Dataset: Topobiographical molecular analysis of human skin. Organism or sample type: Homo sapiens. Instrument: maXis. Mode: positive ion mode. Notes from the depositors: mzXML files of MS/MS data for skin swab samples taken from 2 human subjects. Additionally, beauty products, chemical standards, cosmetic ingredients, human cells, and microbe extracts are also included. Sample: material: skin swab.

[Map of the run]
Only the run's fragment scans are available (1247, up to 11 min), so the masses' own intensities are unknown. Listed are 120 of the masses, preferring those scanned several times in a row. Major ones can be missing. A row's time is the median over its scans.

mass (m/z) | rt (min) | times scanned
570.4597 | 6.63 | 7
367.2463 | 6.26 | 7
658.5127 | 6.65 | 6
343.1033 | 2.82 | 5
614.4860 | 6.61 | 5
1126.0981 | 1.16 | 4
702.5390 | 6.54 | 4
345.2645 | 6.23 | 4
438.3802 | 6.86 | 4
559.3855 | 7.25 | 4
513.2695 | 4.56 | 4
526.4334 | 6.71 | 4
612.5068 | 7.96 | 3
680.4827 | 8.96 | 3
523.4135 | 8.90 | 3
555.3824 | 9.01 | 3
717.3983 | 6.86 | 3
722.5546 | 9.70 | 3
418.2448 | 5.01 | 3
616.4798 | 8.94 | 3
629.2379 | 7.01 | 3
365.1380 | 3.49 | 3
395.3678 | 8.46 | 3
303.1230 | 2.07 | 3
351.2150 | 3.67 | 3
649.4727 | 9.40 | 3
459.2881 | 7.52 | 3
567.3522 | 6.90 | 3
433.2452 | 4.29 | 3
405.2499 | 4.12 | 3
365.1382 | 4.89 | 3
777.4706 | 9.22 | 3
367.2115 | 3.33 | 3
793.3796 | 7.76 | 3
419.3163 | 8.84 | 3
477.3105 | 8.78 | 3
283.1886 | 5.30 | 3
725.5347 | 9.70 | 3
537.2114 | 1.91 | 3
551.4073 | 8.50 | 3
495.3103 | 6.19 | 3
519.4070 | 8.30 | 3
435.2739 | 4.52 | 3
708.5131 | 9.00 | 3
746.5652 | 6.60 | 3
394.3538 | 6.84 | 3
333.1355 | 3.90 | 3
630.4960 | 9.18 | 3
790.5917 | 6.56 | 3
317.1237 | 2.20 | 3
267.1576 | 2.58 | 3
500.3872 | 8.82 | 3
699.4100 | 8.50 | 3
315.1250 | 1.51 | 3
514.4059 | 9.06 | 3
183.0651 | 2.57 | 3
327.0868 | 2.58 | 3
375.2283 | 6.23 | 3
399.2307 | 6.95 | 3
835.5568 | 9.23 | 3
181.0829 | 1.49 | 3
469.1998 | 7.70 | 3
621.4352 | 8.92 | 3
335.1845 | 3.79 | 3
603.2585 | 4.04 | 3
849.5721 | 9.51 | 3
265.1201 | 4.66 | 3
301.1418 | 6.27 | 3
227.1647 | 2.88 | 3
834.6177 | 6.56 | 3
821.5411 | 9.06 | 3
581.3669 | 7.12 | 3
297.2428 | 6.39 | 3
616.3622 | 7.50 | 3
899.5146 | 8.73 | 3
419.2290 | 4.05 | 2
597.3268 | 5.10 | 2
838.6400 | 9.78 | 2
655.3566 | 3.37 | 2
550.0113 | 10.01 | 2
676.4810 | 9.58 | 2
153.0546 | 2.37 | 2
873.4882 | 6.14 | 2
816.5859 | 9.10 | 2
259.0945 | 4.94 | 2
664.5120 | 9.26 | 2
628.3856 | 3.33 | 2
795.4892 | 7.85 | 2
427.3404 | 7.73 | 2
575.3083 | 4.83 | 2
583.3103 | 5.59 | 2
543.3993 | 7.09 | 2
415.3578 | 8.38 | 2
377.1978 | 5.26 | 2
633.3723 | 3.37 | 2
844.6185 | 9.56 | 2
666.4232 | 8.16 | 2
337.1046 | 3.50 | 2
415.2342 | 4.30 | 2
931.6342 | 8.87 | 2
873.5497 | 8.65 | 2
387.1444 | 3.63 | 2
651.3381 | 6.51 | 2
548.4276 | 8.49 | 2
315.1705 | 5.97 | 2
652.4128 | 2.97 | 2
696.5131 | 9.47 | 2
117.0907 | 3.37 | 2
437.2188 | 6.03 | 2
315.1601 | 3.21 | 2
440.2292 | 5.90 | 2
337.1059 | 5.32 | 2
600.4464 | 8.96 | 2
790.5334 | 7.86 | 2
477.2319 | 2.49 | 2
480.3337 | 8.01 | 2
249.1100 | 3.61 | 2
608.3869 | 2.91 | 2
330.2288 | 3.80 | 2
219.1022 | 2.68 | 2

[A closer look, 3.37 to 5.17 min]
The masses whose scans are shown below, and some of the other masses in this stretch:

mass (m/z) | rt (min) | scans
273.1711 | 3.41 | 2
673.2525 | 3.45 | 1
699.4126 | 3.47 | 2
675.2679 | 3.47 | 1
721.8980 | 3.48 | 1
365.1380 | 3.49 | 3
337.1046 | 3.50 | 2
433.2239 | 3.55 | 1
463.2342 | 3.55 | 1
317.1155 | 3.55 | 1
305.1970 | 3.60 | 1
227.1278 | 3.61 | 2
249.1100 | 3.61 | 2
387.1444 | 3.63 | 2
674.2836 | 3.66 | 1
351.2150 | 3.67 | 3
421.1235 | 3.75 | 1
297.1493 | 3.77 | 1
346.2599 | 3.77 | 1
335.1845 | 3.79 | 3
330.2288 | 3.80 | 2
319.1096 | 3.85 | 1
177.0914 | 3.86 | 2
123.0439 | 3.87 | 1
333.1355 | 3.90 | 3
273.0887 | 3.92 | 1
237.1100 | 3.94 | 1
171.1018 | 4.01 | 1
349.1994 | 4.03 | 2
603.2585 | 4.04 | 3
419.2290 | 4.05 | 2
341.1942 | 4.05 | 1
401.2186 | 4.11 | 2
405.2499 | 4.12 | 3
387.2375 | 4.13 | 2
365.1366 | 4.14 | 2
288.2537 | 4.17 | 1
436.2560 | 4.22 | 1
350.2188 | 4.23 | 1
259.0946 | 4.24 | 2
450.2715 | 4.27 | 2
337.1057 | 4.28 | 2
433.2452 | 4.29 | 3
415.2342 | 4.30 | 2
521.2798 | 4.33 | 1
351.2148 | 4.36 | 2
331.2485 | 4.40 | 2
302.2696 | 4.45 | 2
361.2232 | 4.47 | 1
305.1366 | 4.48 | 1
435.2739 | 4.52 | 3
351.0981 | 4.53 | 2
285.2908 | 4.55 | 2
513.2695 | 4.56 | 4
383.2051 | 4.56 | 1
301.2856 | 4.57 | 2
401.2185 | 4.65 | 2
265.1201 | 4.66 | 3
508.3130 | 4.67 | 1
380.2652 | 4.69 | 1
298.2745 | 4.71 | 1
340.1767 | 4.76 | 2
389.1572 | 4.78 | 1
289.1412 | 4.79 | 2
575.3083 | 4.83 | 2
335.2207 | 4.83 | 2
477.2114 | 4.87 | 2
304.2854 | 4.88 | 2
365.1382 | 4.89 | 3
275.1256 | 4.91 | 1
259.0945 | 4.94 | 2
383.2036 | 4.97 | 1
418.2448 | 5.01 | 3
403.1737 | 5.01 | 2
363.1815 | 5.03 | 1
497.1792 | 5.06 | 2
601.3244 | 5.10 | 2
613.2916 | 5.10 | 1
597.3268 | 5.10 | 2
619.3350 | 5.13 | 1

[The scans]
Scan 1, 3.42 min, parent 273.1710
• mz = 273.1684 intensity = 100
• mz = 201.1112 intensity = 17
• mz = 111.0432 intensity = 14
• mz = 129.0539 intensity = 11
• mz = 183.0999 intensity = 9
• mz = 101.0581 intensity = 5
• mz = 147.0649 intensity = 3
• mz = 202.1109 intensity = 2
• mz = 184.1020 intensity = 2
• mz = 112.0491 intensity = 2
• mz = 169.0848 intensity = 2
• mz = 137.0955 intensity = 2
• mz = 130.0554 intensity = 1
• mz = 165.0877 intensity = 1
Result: Composition C14H25O5+; not identified further. Estimated probability 0.98.
Peak formulas, by exact mass:
101.0581 C5H9O2+ (C9H16O3 lost)
111.0432 C6H7O2+ (C8H18O3 lost)
129.0539 C6H9O3+ (C8H16O2 lost)
137.0955 C9H13O+ (C5H12O4 lost)
147.0649 C6H11O4+ (C8H14O lost)
169.0848 C9H13O3+ (C5H12O2 lost)
183.0999 C10H15O3+ (C4H10O2 lost)
201.1112 C10H17O4+ (C4H8O lost)
273.1684 C14H25O5+ (precursor)

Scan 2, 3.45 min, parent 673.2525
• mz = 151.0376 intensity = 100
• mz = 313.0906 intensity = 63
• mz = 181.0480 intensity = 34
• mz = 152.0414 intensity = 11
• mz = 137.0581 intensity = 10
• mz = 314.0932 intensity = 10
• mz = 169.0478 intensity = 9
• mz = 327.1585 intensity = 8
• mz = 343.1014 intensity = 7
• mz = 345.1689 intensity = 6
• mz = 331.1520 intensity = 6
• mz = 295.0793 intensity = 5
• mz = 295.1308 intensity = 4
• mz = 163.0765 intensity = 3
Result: Composition C34H41O14+; not identified further. Estimated probability 0.99. Class: Tannins.
Peak formulas, by exact mass:
137.0581 C8H9O2+
151.0376 C8H7O3+
169.0478 C8H9O4+
181.0480 C9H9O4+
295.0793 C14H15O7+
313.0906 C14H17O8+
327.1585 C20H23O4+
331.1520 C19H23O5+
343.1014 C15H19O9+
345.1689 C20H25O5+

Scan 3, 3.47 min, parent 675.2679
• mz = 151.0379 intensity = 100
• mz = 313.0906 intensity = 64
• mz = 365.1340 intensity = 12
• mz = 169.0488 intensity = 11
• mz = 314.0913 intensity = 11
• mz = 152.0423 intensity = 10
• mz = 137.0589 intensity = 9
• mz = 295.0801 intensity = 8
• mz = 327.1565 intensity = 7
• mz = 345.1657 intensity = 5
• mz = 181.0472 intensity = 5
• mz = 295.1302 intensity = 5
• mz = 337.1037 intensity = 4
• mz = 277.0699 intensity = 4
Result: C34H43O14+; most likely C34H42O14 as [M+H]+. No structure assigned. Estimated probability 0.98.
Peak formulas, by exact mass:
137.0589 C8H9O2+
151.0379 C8H7O3+
169.0488 C8H9O4+
181.0472 C9H9O4+
295.0801 C14H15O7+
295.1302 C19H19O3+
313.0906 C14H17O8+
327.1565 C20H23O4+
337.1037 C20H17O5+
Candidates for C34H42O14 [M+H]+, with the chance of each:
COc1cc(CC(CO)C(CO)Cc2ccc(OC3OC(COC(=O)c4ccc(O)c(OC)c4)C(O)C(O)C3O)c(OC)c2)ccc1O 48%
other 52%

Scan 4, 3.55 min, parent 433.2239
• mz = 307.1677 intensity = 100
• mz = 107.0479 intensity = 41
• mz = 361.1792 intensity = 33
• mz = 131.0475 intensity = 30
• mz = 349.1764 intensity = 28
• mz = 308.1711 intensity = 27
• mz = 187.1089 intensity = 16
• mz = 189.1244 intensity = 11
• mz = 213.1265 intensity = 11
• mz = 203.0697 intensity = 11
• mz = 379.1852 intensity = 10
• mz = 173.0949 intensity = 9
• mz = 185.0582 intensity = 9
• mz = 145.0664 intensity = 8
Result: C24H33O7+; most likely C24H32O7 as [M+H]+. No structure assigned. Estimated probability 0.98.
Peak formulas, by exact mass:
107.0479 C7H7O+
131.0475 C9H7O+
173.0949 C12H13O+
185.0582 C12H9O2+
187.1089 C13H15O+
189.1244 C13H17O+
203.0697 C12H11O3+
213.1265 C15H17O+
307.1677 C21H23O2+
349.1764 C23H25O3+
361.1792 C24H25O3+
379.1852 C24H27O4+ (3 H2O lost)

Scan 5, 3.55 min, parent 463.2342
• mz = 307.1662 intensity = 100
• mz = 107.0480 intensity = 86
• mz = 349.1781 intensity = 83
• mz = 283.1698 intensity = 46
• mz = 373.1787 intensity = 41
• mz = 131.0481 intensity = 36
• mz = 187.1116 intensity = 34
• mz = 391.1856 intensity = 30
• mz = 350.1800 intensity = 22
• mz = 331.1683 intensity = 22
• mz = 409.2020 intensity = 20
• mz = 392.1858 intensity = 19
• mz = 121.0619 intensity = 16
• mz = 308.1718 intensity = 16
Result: C25H35O8+; most likely C25H34O8 as [M+H]+. No structure assigned. Estimated probability 0.95.
Peak formulas, by exact mass:
107.0480 C7H7O+
131.0481 C9H7O+
187.1116 C13H15O+
283.1698 C19H23O2+ (C6H12O6 lost)
331.1683 C23H23O2+
349.1781 C23H25O3+
373.1787 C25H25O3+
391.1856 C25H27O4+
409.2020 C25H29O5+ (3 H2O lost)
Candidates for C25H34O8 [M+H]+, with the chance of each:
OCC1OC(OC(CCCCc2ccc(O)cc2)CCc2ccc(O)cc2)C(O)C(O)C1O 10%
other 90%

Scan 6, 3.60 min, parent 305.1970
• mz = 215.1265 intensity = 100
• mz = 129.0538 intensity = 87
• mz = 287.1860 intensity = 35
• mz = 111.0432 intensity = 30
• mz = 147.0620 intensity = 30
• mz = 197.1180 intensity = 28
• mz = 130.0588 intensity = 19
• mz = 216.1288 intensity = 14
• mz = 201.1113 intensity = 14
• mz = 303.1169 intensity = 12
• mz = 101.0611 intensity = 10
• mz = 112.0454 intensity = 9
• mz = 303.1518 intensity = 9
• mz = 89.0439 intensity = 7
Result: Best ion formula, uncertain: C15H29O6+. Estimated probability 0.60.
Peak formulas, by exact mass:
111.0432 C6H7O2+
129.0538 C6H9O3+ (C9H20O3 lost)
201.1113 C10H17O4+ (C5H12O2 lost)
215.1265 C11H19O4+ (C4H10O2 lost)
287.1860 C15H27O5+ (H2O lost)
Candidates for C15H28O6 [M+H]+, with the chance of each:
CCCC(C(=O)OC(C)C(C)O)C(=O)OC(C)C(C)(C)O 14%
6-(dibutoxymethoxy)-6-oxohexanoic acid, CCCCOC(OCCCC)OC(=O)CCCCC(=O)O 5%
6-(5,5-diethoxypentoxy)-6-oxohexanoic acid, CCOC(CCCCOC(=O)CCCCC(=O)O)OCC 3%
other 78%

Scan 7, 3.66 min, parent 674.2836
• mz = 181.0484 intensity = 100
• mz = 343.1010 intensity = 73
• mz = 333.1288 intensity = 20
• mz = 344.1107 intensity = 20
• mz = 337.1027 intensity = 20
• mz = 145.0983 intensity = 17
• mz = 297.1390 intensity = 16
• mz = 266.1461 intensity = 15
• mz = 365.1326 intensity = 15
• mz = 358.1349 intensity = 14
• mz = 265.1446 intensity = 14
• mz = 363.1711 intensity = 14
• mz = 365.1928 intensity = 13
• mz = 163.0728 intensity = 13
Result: Best ion formula, uncertain: C34H44NO13+. A better scan would help confirm this. Estimated probability 0.85.
Peak formulas, by exact mass:
163.0728 C10H11O2+
181.0484 C9H9O4+
343.1010 C15H19O9+
344.1107 C18H18NO6+
358.1349 C12H24NO11+
363.1711 C27H23O+
365.1928 C20H29O6+

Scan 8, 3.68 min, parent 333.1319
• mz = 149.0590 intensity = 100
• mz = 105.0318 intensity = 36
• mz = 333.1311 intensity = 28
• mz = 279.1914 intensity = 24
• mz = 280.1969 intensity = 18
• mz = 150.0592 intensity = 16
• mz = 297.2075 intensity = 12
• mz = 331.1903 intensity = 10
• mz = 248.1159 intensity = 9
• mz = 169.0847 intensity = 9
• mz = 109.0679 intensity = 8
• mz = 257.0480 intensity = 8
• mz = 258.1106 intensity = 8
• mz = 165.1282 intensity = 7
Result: Best ion formula, uncertain: C18H21O6+. This ion alone may not settle the call. Estimated probability 0.59.
Peak formulas, by exact mass:
105.0318 C7H5O+
149.0590 C9H9O2+ (C9H12O4 lost)
165.1282 C11H17O+ (C7H4O5 lost)
169.0847 C9H13O3+ (C9H8O3 lost)
333.1311 C18H21O6+ (precursor)

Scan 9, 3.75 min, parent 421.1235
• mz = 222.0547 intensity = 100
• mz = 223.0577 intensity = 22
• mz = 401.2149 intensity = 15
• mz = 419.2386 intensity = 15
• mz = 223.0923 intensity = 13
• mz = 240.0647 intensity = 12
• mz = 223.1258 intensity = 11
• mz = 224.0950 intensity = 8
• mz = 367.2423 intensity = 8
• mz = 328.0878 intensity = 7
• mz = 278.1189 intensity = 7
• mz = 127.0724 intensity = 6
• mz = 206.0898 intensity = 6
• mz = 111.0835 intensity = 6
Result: Best ion formula, uncertain: C18H26N2NaO4S2+. A better scan would help confirm this. Estimated probability 0.66.
Peak formulas, by exact mass:
127.0724 C5H12NaO2+
223.1258 C12H19N2S+ (C6H7NaO4S lost)
224.0950 C8H18NO4S+ (C10H8NNaS lost)

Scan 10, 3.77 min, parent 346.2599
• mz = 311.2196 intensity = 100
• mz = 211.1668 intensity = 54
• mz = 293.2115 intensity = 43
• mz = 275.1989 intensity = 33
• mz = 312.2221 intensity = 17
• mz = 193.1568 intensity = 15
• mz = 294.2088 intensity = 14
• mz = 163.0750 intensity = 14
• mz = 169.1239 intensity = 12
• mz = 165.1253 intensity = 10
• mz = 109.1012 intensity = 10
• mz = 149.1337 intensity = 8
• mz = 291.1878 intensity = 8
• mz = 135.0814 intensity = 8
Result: C18H36NO5+; most likely C18H32O5 as [M+NH4]+. No structure assigned. Estimated probability 0.93.
Peak formulas, by exact mass:
109.1012 C8H13+
135.0814 C9H11O+
163.0750 C10H11O2+
165.1253 C11H17O+
211.1668 C13H23O2+ (C5H13NO3 lost)
275.1989 C18H27O2+
293.2115 C18H29O3+ (2 H2O + NH3 lost)
311.2196 C18H31O4+ (H2O + NH3 lost)

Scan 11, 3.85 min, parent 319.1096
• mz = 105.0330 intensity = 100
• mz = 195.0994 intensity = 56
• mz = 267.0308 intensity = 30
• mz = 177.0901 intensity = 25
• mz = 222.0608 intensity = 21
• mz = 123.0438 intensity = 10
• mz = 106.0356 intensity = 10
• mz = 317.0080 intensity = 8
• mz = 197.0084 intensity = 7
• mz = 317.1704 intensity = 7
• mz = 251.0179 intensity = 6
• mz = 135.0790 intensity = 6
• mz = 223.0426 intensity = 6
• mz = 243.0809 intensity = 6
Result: Probably not a sample metabolite as such: calcium adduct ion, CaC12H24N2O3Cl+. Estimated probability 0.54.

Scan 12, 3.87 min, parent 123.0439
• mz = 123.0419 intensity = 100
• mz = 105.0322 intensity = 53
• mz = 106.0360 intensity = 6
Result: C7H7O2+; most likely C7H6O2 as [M+H]+. No structure assigned. Estimated probability 0.77.
Peak formulas, by exact mass:
105.0322 C7H5O+ (H2O lost)
123.0419 C7H7O2+ (precursor)

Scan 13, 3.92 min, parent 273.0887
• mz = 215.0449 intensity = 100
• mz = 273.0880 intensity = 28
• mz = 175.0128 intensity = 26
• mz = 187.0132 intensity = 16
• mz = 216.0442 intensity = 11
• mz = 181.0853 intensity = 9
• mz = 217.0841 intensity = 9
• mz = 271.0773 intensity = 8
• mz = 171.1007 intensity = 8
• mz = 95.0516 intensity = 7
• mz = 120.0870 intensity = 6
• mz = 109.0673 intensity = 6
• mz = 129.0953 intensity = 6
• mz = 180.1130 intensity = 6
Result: Best ion formula, uncertain: C12H18O5P+. A better scan would help confirm this. Estimated probability 0.73.
Peak formulas, by exact mass:
175.0128 C6H8O4P+ (C6H10O lost)
187.0132 C7H8O4P+ (C5H10O lost)
215.0449 C9H12O4P+ (C3H6O lost)
273.0880 C12H18O5P+ (precursor)

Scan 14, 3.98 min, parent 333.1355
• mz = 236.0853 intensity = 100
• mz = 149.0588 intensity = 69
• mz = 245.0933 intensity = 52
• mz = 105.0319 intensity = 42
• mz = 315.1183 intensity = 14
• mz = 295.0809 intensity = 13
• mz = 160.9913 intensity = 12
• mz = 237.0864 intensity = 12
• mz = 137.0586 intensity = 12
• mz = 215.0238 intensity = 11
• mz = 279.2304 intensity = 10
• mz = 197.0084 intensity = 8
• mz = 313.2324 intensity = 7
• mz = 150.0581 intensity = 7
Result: Probably not a sample metabolite as such: calcium adduct ion, CaC17H25O4+. Estimated probability 0.50.

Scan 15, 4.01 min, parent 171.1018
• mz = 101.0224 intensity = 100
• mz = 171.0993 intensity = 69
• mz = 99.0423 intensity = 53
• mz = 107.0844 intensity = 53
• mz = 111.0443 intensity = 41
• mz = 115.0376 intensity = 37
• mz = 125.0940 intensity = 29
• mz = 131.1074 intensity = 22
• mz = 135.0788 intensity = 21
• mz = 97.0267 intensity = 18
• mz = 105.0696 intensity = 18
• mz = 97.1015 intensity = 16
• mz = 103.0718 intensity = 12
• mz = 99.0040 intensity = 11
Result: Composition C9H15O3+; not identified further. Estimated probability 0.97.
Peak formulas, by exact mass:
97.0267 C5H5O2+ (C4H10O lost)
97.1015 C7H13+ (C2H2O3 lost)
99.0423 C5H7O2+ (C4H8O lost)
101.0224 C4H5O3+ (C5H10 lost)
105.0696 C8H9+
107.0844 C8H11+ (CH2O2 + H2O lost)
111.0443 C6H7O2+ (C3H8O lost)
115.0376 C5H7O3+ (C4H8 lost)
125.0940 C8H13O+ (CH2O2 lost)
135.0788 C9H11O+ (2 H2O lost)
171.0993 C9H15O3+ (precursor)

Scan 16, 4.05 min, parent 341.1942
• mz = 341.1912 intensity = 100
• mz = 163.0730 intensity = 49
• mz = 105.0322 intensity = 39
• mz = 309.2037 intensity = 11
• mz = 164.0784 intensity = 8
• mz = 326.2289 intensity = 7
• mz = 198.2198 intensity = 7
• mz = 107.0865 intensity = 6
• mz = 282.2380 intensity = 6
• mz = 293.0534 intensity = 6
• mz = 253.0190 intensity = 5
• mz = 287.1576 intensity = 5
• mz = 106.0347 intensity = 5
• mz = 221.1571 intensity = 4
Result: C16H30NaO6+; most likely C16H30O6 as [M+Na]+. No structure assigned. This ion alone may not settle the call. Estimated probability 0.85.
Peak formulas, by exact mass:
107.0865 C8H11+
341.1912 C16H30NaO6+ (precursor)

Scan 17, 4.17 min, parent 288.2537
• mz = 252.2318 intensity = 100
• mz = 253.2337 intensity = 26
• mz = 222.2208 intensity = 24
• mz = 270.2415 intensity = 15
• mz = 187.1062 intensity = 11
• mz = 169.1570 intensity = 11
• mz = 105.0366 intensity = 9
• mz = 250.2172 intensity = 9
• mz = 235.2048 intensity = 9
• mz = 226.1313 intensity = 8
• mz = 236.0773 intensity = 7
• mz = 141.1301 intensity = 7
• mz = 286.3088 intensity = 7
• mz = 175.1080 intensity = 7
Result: Composition C16H34NO3+; not identified further. Estimated probability 0.91.
Peak formulas, by exact mass:
169.1570 C11H21O+ (C5H13NO2 lost)
222.2208 C15H28N+
235.2048 C16H27O+ (2 H2O + NH3 lost)
252.2318 C16H30NO+ (2 H2O lost)
270.2415 C16H32NO2+ (H2O lost)

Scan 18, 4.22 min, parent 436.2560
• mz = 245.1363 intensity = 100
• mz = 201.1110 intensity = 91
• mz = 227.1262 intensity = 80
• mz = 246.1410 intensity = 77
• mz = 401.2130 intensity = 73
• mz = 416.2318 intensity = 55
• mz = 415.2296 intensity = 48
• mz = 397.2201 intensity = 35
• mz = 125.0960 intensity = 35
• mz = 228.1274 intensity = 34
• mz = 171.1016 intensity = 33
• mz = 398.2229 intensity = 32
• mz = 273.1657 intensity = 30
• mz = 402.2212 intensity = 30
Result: [M+NH4]+ of C20H34O9; best candidate, uncertain: (AA-BD)2 linear, O=C(O)CCCCC(=O)OCCCCOC(=O)CCCCC(=O)OCCCCO. A better scan would help confirm this. Estimated probability 0.54.
Peak formulas, by exact mass:
125.0960 C8H13O+
171.1016 C9H15O3+
201.1110 C10H17O4+
227.1262 C12H19O4+
245.1363 C12H21O5+ (C8H17NO4 lost)
273.1657 C14H25O5+ (C6H13NO4 lost)
401.2130 C20H33O8+ (H2O + NH3 lost)
Candidates for C20H34O9 [M+NH4]+, with the chance of each:
(AA-BD)2 linear, O=C(O)CCCCC(=O)OCCCCOC(=O)CCCCC(=O)OCCCCO 54%
other 46%

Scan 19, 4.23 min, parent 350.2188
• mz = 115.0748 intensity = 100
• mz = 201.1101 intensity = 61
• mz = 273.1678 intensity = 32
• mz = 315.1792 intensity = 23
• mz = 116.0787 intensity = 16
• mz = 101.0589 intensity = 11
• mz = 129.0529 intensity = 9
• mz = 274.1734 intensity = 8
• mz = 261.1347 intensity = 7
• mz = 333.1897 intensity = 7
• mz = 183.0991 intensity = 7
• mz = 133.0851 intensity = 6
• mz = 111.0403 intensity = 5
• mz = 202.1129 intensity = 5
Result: C16H32NO7+; most likely C16H28O7 as [M+NH4]+. No structure assigned. Estimated probability 0.93.
Peak formulas, by exact mass:
101.0589 C5H9O2+
115.0748 C6H11O2+
129.0529 C6H9O3+
133.0851 C6H13O3+
183.0991 C10H15O3+
201.1101 C10H17O4+ (C6H15NO3 lost)
273.1678 C14H25O5+ (C2H7NO2 lost)
315.1792 C16H27O6+ (H2O + NH3 lost)
333.1897 C16H29O7+ (NH3 lost)

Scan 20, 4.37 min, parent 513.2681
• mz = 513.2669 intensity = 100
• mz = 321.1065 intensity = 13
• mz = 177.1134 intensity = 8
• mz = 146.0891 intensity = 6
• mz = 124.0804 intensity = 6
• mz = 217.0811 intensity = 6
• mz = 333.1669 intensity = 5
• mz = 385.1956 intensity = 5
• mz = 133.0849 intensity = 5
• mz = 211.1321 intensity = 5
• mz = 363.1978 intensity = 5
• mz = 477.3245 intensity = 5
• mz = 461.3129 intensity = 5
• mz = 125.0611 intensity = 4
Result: Best ion formula, uncertain: C24H42NaO10+. This ion alone may not settle the call.

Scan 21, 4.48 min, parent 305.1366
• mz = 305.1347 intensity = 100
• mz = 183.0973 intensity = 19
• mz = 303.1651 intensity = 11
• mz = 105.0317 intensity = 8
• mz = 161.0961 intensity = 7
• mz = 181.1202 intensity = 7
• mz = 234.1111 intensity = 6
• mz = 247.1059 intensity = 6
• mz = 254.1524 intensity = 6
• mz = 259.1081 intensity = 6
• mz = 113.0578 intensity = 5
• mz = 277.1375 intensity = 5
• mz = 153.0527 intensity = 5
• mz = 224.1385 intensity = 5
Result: Best ion formula, uncertain: C15H22NaO5+.

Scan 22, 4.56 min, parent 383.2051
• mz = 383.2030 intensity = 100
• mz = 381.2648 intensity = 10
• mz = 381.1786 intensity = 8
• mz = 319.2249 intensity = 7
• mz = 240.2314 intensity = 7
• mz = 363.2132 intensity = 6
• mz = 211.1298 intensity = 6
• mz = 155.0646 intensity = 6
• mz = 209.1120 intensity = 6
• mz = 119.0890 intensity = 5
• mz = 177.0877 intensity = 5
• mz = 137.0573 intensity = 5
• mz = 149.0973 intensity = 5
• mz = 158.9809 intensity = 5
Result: Best ion formula, uncertain: C20H31O7+. This ion alone may not settle the call.

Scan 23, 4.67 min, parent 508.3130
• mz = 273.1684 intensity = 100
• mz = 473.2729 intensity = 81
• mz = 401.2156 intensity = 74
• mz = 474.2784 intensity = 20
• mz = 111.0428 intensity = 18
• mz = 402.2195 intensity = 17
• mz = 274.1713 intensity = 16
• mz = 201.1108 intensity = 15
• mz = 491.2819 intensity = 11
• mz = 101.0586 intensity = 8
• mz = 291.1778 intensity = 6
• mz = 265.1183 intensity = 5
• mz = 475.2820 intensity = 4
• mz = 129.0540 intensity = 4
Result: C24H46NO10+; most likely C24H42O10 as [M+NH4]+. No structure assigned. Estimated probability 0.98.
Peak formulas, by exact mass:
101.0586 C5H9O2+
111.0428 C6H7O2+
201.1108 C10H17O4+
265.1183 C18H17O2+
273.1684 C14H25O5+
291.1778 C14H27O6+
473.2729 C24H41O9+ (H2O + NH3 lost)
491.2819 C24H43O10+ (NH3 lost)
Candidates for C24H42O10 [M+NH4]+, with the chance of each:
O=C(CCCCC(=O)OCCCCOC(=O)CCCCC(=O)OCCCCO)OCCCCO 41%
other 59%

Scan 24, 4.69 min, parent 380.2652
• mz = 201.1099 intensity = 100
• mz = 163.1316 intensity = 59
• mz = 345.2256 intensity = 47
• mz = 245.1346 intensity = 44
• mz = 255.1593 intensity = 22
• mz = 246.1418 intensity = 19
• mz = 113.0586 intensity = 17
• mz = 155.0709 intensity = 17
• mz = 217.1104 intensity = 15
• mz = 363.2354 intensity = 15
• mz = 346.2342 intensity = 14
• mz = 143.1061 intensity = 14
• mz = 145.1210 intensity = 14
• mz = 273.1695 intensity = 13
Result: C18H38NO7+; most likely C18H34O7 as [M+NH4]+. No structure assigned. Estimated probability 0.94.
Peak formulas, by exact mass:
113.0586 C6H9O2+
143.1061 C8H15O2+
145.1210 C8H17O2+
155.0709 C8H11O3+
163.1316 C8H19O3+
201.1099 C10H17O4+
345.2256 C18H33O6+ (H2O + NH3 lost)
363.2354 C18H35O7+ (NH3 lost)

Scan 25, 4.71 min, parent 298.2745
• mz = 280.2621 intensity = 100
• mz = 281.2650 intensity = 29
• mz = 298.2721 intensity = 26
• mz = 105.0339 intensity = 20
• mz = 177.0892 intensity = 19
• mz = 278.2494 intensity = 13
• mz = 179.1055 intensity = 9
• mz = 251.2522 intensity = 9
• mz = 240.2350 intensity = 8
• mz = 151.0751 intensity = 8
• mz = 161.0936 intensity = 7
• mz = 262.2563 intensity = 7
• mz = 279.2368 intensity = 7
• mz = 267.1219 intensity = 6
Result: Composition C18H36NO2+; not identified further. Estimated probability 0.95.
Peak formulas, by exact mass:
280.2621 C18H34NO+ (H2O lost)
298.2721 C18H36NO2+ (precursor)

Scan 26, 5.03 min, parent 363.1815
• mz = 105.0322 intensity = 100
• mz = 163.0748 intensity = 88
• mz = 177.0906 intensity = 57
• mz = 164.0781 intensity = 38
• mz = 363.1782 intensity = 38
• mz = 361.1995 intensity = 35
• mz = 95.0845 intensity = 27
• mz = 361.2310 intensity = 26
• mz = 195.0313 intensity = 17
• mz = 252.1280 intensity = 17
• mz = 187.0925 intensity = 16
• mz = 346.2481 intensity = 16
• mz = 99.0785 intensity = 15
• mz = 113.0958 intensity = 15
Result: Best ion formula, uncertain: C20H27O6+. A better scan would help confirm this. Estimated probability 0.76.
Peak formulas, by exact mass:
95.0845 C7H11+
99.0785 C6H11O+
105.0322 C7H5O+
113.0958 C7H13O+
163.0748 C10H11O2+
177.0906 C11H13O2+ (C9H14O4 lost)
363.1782 C20H27O6+ (precursor)

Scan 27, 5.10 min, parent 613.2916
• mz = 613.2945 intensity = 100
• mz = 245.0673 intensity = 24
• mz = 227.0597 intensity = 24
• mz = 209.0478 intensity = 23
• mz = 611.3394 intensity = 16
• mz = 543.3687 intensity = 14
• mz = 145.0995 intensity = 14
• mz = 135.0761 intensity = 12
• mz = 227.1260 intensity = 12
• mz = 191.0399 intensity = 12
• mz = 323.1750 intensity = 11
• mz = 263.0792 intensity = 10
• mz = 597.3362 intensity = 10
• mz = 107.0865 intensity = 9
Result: Best ion formula, uncertain: C29H50KO11+. This ion alone may not settle the call.

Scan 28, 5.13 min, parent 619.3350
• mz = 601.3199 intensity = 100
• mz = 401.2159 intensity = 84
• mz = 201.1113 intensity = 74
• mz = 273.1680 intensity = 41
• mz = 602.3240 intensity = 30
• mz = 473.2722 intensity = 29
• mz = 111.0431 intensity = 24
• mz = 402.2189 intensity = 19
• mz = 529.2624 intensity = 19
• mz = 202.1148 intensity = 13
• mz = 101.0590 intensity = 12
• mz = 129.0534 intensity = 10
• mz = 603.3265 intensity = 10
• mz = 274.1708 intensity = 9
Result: C30H51O13+; most likely C30H50O13 as [M+H]+. No structure assigned. Estimated probability 0.78.
Peak formulas, by exact mass:
101.0590 C5H9O2+
111.0431 C6H7O2+
129.0534 C6H9O3+
201.1113 C10H17O4+
273.1680 C14H25O5+
401.2159 C20H33O8+
473.2722 C24H41O9+ (C6H10O4 lost)
529.2624 C26H41O11+ (C4H10O2 lost)
601.3199 C30H49O12+ (H2O lost)

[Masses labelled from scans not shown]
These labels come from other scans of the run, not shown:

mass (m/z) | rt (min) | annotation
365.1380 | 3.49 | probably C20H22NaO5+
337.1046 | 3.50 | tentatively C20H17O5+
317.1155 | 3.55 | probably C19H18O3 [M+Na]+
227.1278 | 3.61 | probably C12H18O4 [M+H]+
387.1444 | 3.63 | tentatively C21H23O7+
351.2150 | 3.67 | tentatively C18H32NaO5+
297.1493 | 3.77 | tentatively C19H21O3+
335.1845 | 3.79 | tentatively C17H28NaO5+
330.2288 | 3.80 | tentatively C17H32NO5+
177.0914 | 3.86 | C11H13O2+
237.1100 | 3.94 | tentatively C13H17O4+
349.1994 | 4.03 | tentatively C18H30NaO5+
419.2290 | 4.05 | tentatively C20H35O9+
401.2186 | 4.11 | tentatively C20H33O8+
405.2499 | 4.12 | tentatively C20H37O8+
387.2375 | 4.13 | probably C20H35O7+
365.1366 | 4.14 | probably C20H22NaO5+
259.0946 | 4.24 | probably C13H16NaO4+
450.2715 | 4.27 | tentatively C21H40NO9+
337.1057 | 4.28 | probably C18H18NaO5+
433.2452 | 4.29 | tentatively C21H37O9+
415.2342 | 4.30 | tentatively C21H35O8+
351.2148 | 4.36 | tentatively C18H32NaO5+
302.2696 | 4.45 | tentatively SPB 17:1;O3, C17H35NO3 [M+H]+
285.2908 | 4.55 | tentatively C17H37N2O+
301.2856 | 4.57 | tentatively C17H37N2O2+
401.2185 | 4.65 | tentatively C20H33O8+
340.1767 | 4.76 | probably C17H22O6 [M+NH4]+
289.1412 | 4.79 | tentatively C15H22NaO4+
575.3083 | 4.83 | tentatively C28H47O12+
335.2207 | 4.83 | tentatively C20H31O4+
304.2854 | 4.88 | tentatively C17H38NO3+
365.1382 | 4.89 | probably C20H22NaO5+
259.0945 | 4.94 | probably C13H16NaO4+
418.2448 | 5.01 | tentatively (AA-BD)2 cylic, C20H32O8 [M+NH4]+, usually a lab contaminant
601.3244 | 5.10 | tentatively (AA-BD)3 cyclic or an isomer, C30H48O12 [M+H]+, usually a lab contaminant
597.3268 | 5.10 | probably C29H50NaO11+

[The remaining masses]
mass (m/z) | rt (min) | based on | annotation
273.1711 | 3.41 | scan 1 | C14H25O5+
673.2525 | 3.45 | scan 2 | C34H41O14+
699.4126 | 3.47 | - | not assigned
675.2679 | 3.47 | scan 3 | probably C34H42O14 [M+H]+
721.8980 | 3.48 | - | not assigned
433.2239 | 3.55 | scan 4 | probably C24H32O7 [M+H]+
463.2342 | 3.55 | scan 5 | probably C25H34O8 [M+H]+
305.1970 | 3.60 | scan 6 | tentatively C15H29O6+
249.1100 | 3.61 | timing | probably [M+Na]+ of the molecule that gives 227.1278 (C12H18O4)
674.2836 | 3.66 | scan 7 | tentatively C34H44NO13+
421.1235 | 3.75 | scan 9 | tentatively C18H26N2NaO4S2+
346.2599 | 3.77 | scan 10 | probably C18H32O5 [M+NH4]+
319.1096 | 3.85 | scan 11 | probably a calcium adduct ion
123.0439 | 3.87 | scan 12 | probably C7H6O2 [M+H]+
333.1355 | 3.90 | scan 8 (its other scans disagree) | tentatively C18H21O6+
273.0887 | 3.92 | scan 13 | tentatively C12H18O5P+
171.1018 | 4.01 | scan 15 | C9H15O3+
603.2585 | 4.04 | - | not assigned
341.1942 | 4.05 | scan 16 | probably C16H30O6 [M+Na]+
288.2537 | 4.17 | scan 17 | C16H34NO3+
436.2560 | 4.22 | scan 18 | tentatively (AA-BD)2 linear, C20H34O9 [M+NH4]+, usually a lab contaminant
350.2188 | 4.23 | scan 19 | probably C16H28O7 [M+NH4]+
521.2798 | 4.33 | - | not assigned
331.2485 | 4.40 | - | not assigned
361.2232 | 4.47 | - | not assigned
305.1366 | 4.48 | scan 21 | tentatively C15H22NaO5+
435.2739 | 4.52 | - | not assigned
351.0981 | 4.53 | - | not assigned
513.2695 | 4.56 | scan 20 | tentatively C24H42NaO10+
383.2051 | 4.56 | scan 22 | tentatively C20H31O7+
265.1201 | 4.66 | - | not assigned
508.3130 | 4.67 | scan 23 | probably C24H42O10 [M+NH4]+
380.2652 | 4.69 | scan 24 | probably C18H34O7 [M+NH4]+
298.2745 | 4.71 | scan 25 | C18H36NO2+
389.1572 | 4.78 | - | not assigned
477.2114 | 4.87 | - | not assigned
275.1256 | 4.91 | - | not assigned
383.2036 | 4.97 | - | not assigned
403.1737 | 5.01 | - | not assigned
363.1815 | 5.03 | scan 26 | tentatively C20H27O6+
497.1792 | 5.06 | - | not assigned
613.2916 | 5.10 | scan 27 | tentatively C29H50KO11+
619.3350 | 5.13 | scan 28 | probably C30H50O13 [M+H]+

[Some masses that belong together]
- At 3.61 min, 2 masses probably come from one molecule, C12H18O4: 227.1278 [M+H]+ and 249.1100 [M+Na]+.